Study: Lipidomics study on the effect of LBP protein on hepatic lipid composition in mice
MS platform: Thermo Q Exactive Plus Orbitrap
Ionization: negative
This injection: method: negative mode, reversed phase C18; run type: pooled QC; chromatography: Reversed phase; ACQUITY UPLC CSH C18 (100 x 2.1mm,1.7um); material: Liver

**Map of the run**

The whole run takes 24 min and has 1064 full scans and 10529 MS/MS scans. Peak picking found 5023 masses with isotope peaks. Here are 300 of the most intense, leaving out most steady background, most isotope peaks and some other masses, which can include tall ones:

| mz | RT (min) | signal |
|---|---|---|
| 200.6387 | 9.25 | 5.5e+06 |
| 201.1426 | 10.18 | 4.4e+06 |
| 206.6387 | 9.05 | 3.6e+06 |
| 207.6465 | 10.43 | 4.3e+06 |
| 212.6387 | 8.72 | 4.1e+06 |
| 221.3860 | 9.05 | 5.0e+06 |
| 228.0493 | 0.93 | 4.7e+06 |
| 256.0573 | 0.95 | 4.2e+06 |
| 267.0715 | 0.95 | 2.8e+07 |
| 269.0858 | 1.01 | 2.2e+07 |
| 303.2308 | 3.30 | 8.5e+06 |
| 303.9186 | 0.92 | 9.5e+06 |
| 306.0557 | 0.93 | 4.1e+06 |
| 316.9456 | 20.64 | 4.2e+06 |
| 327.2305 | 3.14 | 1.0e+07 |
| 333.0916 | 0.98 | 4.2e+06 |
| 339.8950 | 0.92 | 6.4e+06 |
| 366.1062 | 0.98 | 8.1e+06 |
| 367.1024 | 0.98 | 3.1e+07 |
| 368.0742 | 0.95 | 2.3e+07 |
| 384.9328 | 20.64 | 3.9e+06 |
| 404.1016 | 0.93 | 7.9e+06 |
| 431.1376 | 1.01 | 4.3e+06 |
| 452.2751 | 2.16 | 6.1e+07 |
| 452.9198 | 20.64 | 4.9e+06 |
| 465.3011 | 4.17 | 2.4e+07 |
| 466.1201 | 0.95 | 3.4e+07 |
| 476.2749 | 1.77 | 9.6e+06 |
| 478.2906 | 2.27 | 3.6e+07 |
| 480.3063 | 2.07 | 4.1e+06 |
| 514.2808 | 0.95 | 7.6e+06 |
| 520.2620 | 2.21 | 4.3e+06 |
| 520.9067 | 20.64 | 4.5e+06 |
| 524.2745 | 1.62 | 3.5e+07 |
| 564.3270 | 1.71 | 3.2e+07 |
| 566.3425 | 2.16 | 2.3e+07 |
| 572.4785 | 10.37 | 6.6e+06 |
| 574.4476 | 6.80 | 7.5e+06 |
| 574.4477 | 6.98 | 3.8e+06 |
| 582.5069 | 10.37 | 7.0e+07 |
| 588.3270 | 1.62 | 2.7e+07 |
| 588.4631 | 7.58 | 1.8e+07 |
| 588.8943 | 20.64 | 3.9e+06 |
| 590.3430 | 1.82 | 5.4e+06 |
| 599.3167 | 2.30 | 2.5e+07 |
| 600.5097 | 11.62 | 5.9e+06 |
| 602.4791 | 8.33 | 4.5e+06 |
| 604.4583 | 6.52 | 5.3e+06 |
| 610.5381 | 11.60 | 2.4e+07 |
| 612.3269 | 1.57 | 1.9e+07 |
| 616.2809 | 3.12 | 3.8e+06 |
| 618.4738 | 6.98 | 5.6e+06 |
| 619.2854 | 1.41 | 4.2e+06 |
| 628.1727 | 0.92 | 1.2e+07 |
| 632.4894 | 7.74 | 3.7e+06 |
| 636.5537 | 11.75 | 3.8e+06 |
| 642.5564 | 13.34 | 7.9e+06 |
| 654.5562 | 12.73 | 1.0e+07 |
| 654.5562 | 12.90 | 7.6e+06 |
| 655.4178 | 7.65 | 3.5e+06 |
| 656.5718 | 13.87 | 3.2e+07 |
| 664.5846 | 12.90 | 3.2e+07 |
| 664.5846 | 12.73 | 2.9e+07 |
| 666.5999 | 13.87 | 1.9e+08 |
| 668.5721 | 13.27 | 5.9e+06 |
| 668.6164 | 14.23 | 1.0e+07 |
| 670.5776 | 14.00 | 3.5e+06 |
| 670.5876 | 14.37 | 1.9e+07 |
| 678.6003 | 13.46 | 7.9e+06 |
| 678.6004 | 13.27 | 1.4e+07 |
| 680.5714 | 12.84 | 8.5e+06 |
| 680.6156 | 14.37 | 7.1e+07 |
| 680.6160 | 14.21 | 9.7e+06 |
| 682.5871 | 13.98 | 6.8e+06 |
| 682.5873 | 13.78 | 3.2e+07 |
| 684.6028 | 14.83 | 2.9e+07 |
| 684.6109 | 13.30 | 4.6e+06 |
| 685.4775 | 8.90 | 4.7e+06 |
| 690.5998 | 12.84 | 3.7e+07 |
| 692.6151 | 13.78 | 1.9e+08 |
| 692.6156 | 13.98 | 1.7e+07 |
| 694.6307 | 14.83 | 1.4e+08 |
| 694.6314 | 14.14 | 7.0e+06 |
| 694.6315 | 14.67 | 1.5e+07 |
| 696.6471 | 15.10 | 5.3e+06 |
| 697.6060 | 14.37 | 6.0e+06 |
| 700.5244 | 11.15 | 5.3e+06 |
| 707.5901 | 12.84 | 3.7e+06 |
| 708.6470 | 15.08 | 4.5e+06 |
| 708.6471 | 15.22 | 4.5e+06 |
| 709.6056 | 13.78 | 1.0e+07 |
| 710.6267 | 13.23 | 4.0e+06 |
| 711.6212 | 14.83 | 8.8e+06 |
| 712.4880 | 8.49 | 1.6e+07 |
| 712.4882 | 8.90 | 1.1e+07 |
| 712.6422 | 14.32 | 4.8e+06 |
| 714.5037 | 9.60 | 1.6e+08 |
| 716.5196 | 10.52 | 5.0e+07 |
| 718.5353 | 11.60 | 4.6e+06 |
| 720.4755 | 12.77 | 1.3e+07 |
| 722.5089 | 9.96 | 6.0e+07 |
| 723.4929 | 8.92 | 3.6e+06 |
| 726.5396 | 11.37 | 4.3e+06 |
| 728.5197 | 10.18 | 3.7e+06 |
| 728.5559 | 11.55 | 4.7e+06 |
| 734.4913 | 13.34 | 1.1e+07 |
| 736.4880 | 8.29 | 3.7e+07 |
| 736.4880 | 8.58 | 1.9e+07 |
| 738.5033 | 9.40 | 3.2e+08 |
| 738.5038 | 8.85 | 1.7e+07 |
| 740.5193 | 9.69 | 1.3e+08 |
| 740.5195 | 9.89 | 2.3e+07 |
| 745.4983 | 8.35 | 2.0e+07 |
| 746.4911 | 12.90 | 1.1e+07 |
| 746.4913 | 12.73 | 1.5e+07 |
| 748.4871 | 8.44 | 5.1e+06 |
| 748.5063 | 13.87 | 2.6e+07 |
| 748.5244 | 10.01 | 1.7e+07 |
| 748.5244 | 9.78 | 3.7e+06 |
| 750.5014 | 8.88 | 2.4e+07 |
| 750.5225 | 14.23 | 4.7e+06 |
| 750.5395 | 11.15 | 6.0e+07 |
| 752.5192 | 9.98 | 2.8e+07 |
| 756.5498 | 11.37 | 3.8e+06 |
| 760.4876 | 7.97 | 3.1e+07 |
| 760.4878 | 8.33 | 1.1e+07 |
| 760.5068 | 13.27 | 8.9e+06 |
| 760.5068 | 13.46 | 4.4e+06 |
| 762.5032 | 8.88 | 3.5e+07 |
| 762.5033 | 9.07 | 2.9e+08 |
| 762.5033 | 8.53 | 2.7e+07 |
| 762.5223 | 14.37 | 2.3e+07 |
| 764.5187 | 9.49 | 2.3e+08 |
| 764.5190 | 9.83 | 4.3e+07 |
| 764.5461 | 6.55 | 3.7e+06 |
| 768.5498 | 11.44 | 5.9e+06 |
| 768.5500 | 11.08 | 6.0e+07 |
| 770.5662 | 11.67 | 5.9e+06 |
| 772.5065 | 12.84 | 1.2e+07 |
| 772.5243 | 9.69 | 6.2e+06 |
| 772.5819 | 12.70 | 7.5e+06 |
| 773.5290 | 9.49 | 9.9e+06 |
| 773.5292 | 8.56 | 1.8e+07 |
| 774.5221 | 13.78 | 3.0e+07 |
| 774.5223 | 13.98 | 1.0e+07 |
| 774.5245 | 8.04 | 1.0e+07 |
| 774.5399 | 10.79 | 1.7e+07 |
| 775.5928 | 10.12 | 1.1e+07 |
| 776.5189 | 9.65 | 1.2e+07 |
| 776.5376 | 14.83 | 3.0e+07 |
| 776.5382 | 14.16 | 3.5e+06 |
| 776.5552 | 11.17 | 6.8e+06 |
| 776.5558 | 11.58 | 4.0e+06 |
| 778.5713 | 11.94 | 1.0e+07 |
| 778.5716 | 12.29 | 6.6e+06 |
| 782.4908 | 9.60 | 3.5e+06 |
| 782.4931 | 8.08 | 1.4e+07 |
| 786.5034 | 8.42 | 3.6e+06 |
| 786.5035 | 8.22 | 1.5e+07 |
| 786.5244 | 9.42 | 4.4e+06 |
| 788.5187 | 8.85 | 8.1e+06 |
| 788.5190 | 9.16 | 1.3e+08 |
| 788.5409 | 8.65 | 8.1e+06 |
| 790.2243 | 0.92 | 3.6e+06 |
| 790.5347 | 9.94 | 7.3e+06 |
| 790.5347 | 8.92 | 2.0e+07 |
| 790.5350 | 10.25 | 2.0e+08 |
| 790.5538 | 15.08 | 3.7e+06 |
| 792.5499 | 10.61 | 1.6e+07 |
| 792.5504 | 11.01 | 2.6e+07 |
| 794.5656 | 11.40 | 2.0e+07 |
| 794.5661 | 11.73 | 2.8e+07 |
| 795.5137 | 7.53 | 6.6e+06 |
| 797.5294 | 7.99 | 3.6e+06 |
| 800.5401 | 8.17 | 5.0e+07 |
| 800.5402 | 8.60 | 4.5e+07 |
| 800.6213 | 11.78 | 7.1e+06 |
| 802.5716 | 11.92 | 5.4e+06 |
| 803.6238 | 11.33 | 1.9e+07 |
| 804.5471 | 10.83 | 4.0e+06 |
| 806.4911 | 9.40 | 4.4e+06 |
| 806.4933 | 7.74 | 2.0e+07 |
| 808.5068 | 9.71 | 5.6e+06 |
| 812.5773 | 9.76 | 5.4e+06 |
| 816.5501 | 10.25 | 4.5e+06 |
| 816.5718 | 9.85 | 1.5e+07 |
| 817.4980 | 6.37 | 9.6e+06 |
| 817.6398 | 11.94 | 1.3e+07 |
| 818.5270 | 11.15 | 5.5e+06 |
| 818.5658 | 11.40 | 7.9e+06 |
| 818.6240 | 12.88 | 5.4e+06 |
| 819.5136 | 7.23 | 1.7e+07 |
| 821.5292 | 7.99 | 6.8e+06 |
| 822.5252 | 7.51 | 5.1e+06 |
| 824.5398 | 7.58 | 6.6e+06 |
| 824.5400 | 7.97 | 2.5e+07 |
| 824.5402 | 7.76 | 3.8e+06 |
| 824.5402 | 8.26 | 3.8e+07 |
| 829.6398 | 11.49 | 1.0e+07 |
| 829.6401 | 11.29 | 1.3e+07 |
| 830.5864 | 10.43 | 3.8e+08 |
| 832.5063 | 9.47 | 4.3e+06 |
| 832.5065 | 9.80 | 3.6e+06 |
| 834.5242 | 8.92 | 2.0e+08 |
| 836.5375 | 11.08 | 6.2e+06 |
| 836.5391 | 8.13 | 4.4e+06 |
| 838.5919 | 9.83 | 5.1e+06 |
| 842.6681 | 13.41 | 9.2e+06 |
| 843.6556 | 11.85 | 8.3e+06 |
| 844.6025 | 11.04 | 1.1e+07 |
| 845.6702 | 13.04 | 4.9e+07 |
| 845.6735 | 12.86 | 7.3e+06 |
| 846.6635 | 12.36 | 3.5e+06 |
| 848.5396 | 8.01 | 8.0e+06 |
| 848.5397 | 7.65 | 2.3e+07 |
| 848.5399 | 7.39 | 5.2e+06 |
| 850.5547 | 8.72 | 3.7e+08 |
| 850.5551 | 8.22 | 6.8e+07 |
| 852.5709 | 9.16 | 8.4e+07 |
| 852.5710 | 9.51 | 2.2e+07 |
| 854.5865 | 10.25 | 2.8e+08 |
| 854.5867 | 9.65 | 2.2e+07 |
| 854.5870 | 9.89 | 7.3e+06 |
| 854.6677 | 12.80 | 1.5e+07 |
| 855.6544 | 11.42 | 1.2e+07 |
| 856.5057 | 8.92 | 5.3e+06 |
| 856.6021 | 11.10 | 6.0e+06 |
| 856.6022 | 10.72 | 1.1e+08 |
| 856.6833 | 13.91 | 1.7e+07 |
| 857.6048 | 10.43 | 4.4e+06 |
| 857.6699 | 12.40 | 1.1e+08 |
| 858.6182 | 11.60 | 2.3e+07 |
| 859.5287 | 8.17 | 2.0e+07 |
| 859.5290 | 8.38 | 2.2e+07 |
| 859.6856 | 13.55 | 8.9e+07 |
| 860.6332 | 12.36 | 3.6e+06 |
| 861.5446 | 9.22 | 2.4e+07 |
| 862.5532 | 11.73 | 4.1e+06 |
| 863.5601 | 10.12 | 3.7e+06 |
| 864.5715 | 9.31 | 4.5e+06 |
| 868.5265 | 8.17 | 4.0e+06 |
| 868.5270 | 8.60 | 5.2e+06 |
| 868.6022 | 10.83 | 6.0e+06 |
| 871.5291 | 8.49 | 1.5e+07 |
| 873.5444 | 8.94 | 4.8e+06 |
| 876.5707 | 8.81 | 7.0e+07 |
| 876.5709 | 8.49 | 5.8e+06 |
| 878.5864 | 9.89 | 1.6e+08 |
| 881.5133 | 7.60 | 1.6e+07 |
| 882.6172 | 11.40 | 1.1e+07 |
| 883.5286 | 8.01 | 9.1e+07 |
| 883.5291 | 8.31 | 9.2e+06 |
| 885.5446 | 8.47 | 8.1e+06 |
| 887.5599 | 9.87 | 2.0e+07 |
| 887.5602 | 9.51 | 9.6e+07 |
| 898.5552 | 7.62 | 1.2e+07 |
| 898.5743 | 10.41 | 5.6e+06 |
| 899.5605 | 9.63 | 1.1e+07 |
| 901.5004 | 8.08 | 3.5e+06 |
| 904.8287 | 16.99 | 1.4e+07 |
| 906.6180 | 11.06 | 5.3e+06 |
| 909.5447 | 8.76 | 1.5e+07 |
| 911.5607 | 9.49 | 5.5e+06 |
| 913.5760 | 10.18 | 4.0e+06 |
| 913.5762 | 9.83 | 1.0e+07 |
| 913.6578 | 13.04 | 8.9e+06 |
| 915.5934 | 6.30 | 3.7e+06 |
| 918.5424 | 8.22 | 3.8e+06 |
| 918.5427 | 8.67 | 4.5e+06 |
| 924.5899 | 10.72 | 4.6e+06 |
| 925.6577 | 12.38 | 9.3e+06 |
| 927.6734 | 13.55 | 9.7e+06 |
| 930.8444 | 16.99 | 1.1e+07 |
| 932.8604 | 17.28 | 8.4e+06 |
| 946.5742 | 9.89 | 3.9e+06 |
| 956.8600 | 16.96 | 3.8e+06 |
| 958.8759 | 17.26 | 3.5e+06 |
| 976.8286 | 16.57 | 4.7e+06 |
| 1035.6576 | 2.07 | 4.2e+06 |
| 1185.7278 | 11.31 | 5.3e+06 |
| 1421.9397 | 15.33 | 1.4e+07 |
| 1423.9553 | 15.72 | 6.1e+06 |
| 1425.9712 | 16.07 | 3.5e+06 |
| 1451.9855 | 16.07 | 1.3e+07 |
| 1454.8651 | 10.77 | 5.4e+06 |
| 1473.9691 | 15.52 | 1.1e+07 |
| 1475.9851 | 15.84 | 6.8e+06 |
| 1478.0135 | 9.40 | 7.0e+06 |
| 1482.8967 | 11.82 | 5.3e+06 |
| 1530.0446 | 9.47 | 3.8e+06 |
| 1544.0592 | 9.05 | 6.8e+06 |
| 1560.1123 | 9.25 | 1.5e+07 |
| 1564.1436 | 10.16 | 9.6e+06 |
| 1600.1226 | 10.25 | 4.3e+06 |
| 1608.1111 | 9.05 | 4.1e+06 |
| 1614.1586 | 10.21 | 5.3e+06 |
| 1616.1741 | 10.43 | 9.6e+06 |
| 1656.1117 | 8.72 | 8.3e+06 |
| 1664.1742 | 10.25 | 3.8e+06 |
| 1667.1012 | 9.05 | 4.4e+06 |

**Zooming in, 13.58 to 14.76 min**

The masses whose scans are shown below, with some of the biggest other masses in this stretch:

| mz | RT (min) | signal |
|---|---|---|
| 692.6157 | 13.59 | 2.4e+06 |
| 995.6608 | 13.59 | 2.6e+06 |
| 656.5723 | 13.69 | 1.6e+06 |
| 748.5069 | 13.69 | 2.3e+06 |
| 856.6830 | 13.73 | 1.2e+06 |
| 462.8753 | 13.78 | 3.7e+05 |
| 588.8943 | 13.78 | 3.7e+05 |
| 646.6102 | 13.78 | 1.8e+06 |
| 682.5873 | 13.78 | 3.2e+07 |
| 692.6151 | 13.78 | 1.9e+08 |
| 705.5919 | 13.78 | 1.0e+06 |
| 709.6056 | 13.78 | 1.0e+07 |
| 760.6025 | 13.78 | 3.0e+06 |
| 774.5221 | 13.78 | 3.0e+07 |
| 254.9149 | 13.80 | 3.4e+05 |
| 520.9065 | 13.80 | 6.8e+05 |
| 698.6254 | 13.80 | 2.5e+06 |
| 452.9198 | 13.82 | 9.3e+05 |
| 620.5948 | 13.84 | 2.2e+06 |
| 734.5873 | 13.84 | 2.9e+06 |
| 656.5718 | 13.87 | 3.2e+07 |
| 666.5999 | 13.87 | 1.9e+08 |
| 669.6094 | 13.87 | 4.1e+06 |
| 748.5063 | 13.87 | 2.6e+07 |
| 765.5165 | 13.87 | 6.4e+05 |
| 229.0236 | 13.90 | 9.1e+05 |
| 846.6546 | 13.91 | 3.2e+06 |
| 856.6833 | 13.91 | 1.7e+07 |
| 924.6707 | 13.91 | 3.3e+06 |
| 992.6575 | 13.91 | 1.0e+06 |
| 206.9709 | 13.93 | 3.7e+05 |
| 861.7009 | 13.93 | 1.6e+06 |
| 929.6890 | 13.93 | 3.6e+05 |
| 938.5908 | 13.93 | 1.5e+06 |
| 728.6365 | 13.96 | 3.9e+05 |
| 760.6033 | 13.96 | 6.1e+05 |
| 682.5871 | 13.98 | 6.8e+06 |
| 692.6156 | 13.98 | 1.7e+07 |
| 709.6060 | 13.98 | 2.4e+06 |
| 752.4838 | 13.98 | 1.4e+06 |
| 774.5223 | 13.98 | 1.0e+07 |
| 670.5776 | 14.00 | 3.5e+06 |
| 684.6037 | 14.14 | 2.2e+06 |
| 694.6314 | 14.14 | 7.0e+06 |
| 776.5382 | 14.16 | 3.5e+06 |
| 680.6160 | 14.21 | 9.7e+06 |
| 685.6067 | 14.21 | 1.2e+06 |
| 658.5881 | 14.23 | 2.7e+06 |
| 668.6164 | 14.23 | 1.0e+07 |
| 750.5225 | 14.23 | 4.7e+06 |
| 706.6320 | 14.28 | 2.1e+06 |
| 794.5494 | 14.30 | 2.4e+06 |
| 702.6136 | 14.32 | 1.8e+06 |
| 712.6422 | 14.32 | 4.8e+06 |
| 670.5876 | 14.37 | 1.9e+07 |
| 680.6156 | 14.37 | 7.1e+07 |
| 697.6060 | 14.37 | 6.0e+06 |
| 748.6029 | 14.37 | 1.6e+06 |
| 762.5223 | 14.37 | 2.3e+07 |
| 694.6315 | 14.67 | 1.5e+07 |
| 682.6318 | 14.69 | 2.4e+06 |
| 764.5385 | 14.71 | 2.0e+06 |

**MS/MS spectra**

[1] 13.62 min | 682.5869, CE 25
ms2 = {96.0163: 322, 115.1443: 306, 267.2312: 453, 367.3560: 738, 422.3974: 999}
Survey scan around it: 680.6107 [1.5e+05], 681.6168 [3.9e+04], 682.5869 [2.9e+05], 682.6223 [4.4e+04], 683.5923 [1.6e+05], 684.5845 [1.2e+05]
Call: Best ion formula, uncertain: C42H81ClNO3-. This ion alone may not settle the call. Confidence 0.84.
Peaks:
  267.2312: C17H31O2-
  367.3560: C24H47O2-
  422.3974: C27H52NO2-

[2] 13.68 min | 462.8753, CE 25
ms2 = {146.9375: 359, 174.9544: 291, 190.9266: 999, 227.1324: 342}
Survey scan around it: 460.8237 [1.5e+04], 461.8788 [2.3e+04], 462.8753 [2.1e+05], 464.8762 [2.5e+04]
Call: Reads as inorganic or metal-containing ion. Confidence 0.80.

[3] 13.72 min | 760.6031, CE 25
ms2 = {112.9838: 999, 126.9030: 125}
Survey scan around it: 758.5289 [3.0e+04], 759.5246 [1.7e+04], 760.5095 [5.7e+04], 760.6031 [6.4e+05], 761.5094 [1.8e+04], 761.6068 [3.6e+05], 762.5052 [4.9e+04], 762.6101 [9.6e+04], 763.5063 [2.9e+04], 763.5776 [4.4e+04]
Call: Elutes with scan 1, and together they fit one molecule, C42H81NO3, as [M+Cl]- there and [M+CF3COO]- here. Lipid Cer 42:2;O2 (C42H81NO3, [M+CF3COO]-); chains and positions are not fixed. This ion alone may not settle the call. Confidence 0.90.
Peaks:
  112.9838: C2F3O2-

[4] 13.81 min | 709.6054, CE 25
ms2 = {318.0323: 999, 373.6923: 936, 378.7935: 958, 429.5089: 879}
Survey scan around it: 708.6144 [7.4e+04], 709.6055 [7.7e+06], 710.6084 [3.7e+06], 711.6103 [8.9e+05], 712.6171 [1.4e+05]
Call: Appears at about the same time as scan 3, and the two masses fit one molecule, C42H81NO3, as [M+CF3COO]- there and [M+NO3]- here. So this ion is probably C42H81N2O6-.

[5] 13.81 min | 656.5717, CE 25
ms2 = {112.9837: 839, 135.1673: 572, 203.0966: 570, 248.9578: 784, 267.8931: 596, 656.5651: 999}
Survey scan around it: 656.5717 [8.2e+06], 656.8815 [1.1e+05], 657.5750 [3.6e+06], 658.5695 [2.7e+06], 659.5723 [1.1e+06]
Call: Reads as inorganic or metal-containing ion. Confidence 0.65.

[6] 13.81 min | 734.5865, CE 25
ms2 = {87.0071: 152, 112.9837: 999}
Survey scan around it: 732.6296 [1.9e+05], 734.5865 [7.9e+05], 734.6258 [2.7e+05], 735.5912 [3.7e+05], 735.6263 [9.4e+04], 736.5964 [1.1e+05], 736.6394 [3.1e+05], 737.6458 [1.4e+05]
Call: A weak lead: Cer 40:1;O2, C40H79NO3, [M+CF3COO]-. This ion alone may not settle the call. Confidence 0.57.
Peaks:
  112.9837: C2F3O2-

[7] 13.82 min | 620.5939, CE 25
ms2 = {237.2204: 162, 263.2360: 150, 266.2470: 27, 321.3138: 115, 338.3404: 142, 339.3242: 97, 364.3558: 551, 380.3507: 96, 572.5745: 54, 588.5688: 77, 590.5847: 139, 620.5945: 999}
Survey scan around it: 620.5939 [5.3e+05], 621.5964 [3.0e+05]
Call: Elutes with scan 6, and together they fit one molecule, C40H79NO3, as [M+CF3COO]- there and [M-H]- here. C40H79NO3, [M-H]-: Cer 40:1;O2 or an isomer (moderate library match). Compound class: ceramide.
Peaks:
  237.2204: C16H29O-
  263.2360: C18H31O-
  266.2470: C17H32NO-
  321.3138: C22H41O-
  338.3404: C22H44NO-
  339.3242: C22H43O2-
  364.3558: C24H46NO-
  380.3507: C24H46NO2-
  588.5688: C39H74NO2- (loss of CH4O)
  590.5847: C39H76NO2- (loss of CH2O)
  620.5945: C40H78NO3- (precursor)

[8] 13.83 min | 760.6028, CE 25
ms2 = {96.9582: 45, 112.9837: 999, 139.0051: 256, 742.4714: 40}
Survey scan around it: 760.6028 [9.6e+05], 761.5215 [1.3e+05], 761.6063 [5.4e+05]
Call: This mass peaks at the same time as that of scan 1, and together they fit one molecule, C42H81NO3, as [M+Cl]- there and [M+CF3COO]- here. Without that clue: The ion is C44H83NNaO7-. This ion alone may not settle the call. Some main peaks are unassigned, so the spectrum may be mixed.

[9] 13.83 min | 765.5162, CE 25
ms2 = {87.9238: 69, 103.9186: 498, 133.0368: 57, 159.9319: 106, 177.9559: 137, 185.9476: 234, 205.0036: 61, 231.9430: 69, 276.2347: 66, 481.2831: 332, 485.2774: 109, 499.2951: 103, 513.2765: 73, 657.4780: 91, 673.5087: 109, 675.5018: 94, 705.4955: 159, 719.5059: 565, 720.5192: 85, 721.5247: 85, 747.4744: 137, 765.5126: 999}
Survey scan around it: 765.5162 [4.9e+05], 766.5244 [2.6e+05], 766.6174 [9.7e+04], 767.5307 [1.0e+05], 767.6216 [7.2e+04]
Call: Neutral losses: CO2 to 721.5247, C2H4O2 to 705.4955. No formula scored well. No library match.

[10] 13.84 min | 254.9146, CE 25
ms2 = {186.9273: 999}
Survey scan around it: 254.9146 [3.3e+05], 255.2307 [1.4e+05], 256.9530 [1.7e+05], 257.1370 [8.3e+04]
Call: Reads as inorganic or metal-containing ion. A better scan would help confirm this. Confidence 0.78.

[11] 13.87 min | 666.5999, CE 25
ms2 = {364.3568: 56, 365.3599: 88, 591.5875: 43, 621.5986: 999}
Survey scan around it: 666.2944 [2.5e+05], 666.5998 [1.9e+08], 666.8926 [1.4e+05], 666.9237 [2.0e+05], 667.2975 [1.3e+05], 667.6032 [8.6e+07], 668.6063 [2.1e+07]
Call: Comes out with scan 6, and the two masses fit one molecule, C40H79NO3, as [M+CF3COO]- there and [M+HCOO]- here. The ion is then C41H80NO5-.

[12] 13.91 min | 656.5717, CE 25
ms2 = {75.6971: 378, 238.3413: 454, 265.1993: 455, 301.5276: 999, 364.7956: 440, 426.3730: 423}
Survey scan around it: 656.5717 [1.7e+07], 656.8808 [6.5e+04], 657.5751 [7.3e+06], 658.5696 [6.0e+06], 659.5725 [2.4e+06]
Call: Elutes with scan 6, and together they fit one molecule, C40H79NO3, as [M+CF3COO]- there and [M+Cl]- here. The ion is then C40H79ClNO3-.

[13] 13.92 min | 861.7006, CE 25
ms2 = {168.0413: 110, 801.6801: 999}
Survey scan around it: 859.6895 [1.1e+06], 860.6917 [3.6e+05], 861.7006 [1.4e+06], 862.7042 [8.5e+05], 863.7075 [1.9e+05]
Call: Lipid SM 42:0;O2 (C47H97N2O6P, [M+HCOO]-); chains and positions are not fixed. Confidence 1.00.
Peaks:
  168.0413: C4H11NO4P-
  801.6801: C46H94N2O6P- (loss of C2H4O2)

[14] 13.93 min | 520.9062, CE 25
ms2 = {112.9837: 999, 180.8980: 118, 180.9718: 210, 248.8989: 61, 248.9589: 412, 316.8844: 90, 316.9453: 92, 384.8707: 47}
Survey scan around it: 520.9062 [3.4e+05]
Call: Reads as inorganic or metal-containing ion. Confidence 0.80.

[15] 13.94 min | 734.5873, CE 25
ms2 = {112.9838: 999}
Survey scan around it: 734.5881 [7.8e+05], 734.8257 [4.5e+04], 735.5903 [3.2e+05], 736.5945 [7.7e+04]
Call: Best ion formula, uncertain: C42H81NNaO7-. This ion alone may not settle the call. Confidence 0.84.
Peaks:
  112.9838: C2H2NaO4-

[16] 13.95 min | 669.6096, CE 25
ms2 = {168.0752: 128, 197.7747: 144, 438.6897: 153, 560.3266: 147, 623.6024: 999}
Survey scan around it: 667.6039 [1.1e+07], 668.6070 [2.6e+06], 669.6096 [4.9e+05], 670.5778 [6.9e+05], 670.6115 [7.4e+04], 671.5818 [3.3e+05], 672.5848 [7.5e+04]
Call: Reads as inorganic or metal-containing ion. Confidence 0.65.

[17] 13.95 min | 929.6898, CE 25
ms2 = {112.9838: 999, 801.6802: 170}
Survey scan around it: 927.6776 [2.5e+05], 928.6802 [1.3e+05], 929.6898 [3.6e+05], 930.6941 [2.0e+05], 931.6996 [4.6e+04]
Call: Elutes with scan 13, and together they fit one molecule, C47H97N2O6P, as [M+HCOO]- there and [M+HCOO+HCOONa]- here. The ion is then C49H99N2NaO10P-.
Peaks:
  112.9838: C2H2NaO4-
  801.6802: C46H94N2O6P-

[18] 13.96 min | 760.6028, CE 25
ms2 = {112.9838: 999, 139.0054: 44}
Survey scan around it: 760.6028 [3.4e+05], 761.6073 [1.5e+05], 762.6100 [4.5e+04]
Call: Best ion formula, uncertain: C44H83NNaO7-. This ion alone may not settle the call. Confidence 0.70.
Peaks:
  112.9838: C2H2NaO4-

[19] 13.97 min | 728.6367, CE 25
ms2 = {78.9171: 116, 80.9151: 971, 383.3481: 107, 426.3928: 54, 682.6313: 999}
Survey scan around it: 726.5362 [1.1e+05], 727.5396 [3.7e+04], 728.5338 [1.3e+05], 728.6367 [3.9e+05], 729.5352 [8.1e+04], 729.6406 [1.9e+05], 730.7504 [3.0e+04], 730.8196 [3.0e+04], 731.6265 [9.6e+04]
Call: Best ion formula, uncertain: C43H86NO7-. The call may need more than this one scan. Some main peaks are unassigned, so the spectrum may be mixed.

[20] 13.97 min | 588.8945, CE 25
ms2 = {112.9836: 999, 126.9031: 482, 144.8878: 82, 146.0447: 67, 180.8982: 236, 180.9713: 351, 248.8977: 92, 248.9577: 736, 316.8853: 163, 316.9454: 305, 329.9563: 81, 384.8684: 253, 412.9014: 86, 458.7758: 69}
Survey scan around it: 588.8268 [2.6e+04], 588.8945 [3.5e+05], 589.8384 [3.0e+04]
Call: Reads as inorganic or metal-containing ion. Confidence 0.80.

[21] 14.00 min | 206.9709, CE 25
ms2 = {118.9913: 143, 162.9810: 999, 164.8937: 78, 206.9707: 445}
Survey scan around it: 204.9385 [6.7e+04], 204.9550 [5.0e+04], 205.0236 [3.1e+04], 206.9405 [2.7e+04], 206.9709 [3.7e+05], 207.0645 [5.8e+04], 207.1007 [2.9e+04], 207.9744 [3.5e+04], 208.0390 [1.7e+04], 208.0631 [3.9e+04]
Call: Reads as inorganic or metal-containing ion. Confidence 0.80.

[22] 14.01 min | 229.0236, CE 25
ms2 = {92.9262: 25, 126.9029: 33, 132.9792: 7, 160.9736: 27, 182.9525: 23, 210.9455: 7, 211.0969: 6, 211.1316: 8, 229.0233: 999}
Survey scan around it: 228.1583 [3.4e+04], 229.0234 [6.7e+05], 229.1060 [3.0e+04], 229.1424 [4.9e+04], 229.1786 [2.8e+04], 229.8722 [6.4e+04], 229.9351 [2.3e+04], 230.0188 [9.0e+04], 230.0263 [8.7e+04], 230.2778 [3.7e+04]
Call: Reads as inorganic or metal-containing ion. Confidence 0.80.

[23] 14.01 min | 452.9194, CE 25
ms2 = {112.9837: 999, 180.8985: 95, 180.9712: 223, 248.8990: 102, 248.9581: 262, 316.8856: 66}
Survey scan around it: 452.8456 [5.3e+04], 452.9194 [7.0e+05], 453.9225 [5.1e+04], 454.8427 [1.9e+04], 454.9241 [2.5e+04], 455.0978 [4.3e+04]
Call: Reads as inorganic or metal-containing ion. Confidence 0.80.

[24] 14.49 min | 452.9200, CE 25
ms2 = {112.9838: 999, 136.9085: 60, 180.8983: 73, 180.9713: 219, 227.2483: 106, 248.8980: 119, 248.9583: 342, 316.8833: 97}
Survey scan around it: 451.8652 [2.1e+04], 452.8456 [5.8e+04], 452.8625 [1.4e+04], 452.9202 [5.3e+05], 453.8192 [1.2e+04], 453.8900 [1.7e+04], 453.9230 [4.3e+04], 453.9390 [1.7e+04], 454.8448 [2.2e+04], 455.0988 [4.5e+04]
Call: Reads as inorganic or metal-containing ion. Confidence 0.80.

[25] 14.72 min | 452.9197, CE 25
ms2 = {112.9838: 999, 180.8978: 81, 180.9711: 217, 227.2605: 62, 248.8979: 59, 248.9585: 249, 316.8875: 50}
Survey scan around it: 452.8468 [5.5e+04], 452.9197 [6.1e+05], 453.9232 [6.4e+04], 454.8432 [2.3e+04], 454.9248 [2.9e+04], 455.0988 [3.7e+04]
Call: Reads as inorganic or metal-containing ion. Confidence 0.80.

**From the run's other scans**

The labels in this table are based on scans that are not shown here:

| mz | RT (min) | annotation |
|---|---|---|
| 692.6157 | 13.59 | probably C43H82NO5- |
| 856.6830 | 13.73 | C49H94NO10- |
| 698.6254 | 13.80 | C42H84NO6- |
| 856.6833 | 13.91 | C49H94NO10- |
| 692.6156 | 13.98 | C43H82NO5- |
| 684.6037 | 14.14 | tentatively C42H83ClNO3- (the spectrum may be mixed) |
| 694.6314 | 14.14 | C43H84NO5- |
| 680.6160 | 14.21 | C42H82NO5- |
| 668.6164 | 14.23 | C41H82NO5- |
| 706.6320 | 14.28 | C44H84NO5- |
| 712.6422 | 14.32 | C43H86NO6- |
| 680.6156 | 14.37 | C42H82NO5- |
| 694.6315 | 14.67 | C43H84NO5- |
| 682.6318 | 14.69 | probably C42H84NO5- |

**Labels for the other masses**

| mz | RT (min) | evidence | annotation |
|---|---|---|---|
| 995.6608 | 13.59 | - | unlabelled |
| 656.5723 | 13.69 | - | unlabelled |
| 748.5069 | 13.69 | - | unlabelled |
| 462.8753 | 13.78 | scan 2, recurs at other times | probably an inorganic or metal-containing ion (perhaps background, or a peak's tail) |
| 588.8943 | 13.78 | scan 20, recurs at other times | probably an inorganic or metal-containing ion (perhaps background, or a peak's tail) |
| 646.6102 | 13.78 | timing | probably [M-H]- of the molecule that gives 760.6025 (likely Cer 42:2;O2) |
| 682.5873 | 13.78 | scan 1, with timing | probably [M+Cl]- of the molecule that gives 760.6025 (likely Cer 42:2;O2) |
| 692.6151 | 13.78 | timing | probably [M+HCOO]- of the molecule that gives 760.6025 (likely Cer 42:2;O2) |
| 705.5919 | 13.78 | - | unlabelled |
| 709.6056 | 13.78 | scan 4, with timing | probably [M+NO3]- of the molecule that gives 760.6025 (likely Cer 42:2;O2) |
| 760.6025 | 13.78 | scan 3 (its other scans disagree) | likely Cer 42:2;O2, C42H81NO3 [M+CF3COO]- |
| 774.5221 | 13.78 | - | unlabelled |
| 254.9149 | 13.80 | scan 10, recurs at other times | probably an inorganic or metal-containing ion (perhaps background, or a peak's tail) |
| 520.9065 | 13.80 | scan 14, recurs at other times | probably an inorganic or metal-containing ion (perhaps background, or a peak's tail) |
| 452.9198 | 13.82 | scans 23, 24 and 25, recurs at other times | probably an inorganic or metal-containing ion (perhaps background, or a peak's tail) |
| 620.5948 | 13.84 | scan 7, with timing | probably [M-H]- of the molecule that gives 734.5873 (tentatively Cer 40:1;O2) |
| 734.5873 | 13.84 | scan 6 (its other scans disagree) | tentatively Cer 40:1;O2, C40H79NO3 [M+CF3COO]- |
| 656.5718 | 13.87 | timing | probably [M+Cl]- of the molecule that gives 734.5873 (tentatively Cer 40:1;O2) |
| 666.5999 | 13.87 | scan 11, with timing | probably [M+HCOO]- of the molecule that gives 734.5873 (tentatively Cer 40:1;O2) |
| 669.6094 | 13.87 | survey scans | probably an isotope peak of 666.5999 |
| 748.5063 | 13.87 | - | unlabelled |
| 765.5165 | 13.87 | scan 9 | unlabelled |
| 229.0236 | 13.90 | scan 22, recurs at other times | probably an inorganic or metal-containing ion (perhaps background, or a peak's tail) |
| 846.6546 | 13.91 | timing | probably [M+Cl]- of the molecule that gives 856.6833 (C48H93NO8) |
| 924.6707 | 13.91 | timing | probably [M+HCOO+HCOONa]- of the molecule that gives 856.6833 (C48H93NO8) |
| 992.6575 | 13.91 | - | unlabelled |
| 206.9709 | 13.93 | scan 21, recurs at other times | probably an inorganic or metal-containing ion (perhaps background, or a peak's tail) |
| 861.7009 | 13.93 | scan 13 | SM 42:0;O2, C47H97N2O6P [M+HCOO]- |
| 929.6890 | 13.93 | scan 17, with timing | probably [M+HCOO+HCOONa]- of the molecule that gives 861.7009 (SM 42:0;O2) |
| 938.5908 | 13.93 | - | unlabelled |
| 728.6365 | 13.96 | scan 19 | tentatively C43H86NO7- (the spectrum may be mixed) |
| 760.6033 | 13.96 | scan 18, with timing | probably [M+HCOO+HCOONa]- of the molecule that gives 692.6156 (C42H81NO3) |
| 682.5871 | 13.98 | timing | probably [M+Cl]- of the molecule that gives 692.6156 (C42H81NO3) |
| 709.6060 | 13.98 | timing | probably [M+NO3]- of the molecule that gives 692.6156 (C42H81NO3) |
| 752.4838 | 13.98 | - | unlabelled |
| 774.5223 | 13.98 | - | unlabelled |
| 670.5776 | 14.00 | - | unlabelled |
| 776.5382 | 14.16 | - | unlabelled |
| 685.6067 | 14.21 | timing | probably [M+NO3]- of the molecule that gives 668.6164 (C40H81NO3) |
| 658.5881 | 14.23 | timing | probably [M+Cl]- of the molecule that gives 668.6164 (C40H81NO3) |
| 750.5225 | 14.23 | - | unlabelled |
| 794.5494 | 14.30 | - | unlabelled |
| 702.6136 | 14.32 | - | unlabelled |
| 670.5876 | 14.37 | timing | probably [M+Cl]- of the molecule that gives 680.6156 (C41H81NO3) |
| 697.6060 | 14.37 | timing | probably [M+NO3]- of the molecule that gives 680.6156 (C41H81NO3) |
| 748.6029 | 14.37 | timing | probably [M+HCOO+HCOONa]- of the molecule that gives 680.6156 (C41H81NO3) |
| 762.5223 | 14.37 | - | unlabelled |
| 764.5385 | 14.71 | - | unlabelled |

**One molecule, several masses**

- At 13.78 min, 5 masses probably come from one molecule, likely Cer 42:2;O2 (C42H81NO3): 760.6025 [M+CF3COO]-, 646.6102 [M-H]-, 692.6151 [M+HCOO]-, 682.5873 [M+Cl]- and 709.6056 [M+NO3]-.
- At 13.84 min, 4 masses probably come from one molecule, tentatively Cer 40:1;O2 (C40H79NO3): 734.5873 [M+CF3COO]-, 620.5948 [M-H]-, 666.5999 [M+HCOO]- and 656.5718 [M+Cl]-.
- At 13.91 min, 3 masses probably come from one molecule, C48H93NO8: 856.6833 [M+HCOO]-, 846.6546 [M+Cl]- and 924.6707 [M+HCOO+HCOONa]-.
- At 13.93 min, 2 masses probably come from one molecule, SM 42:0;O2 (C47H97N2O6P): 861.7009 [M+HCOO]- and 929.6890 [M+HCOO+HCOONa]-.
- At 13.98 min, 4 masses probably come from one molecule, C42H81NO3: 692.6156 [M+HCOO]-, 682.5871 [M+Cl]-, 709.6060 [M+NO3]- and 760.6033 [M+HCOO+HCOONa]-.
- At 14.23 min, 3 masses probably come from one molecule, C40H81NO3: 668.6164 [M+HCOO]-, 658.5881 [M+Cl]- and 685.6067 [M+NO3]-.
- At 14.37 min, 4 masses probably come from one molecule, C41H81NO3: 680.6156 [M+HCOO]-, 670.5876 [M+Cl]-, 697.6060 [M+NO3]- and 748.6029 [M+HCOO+HCOONa]-.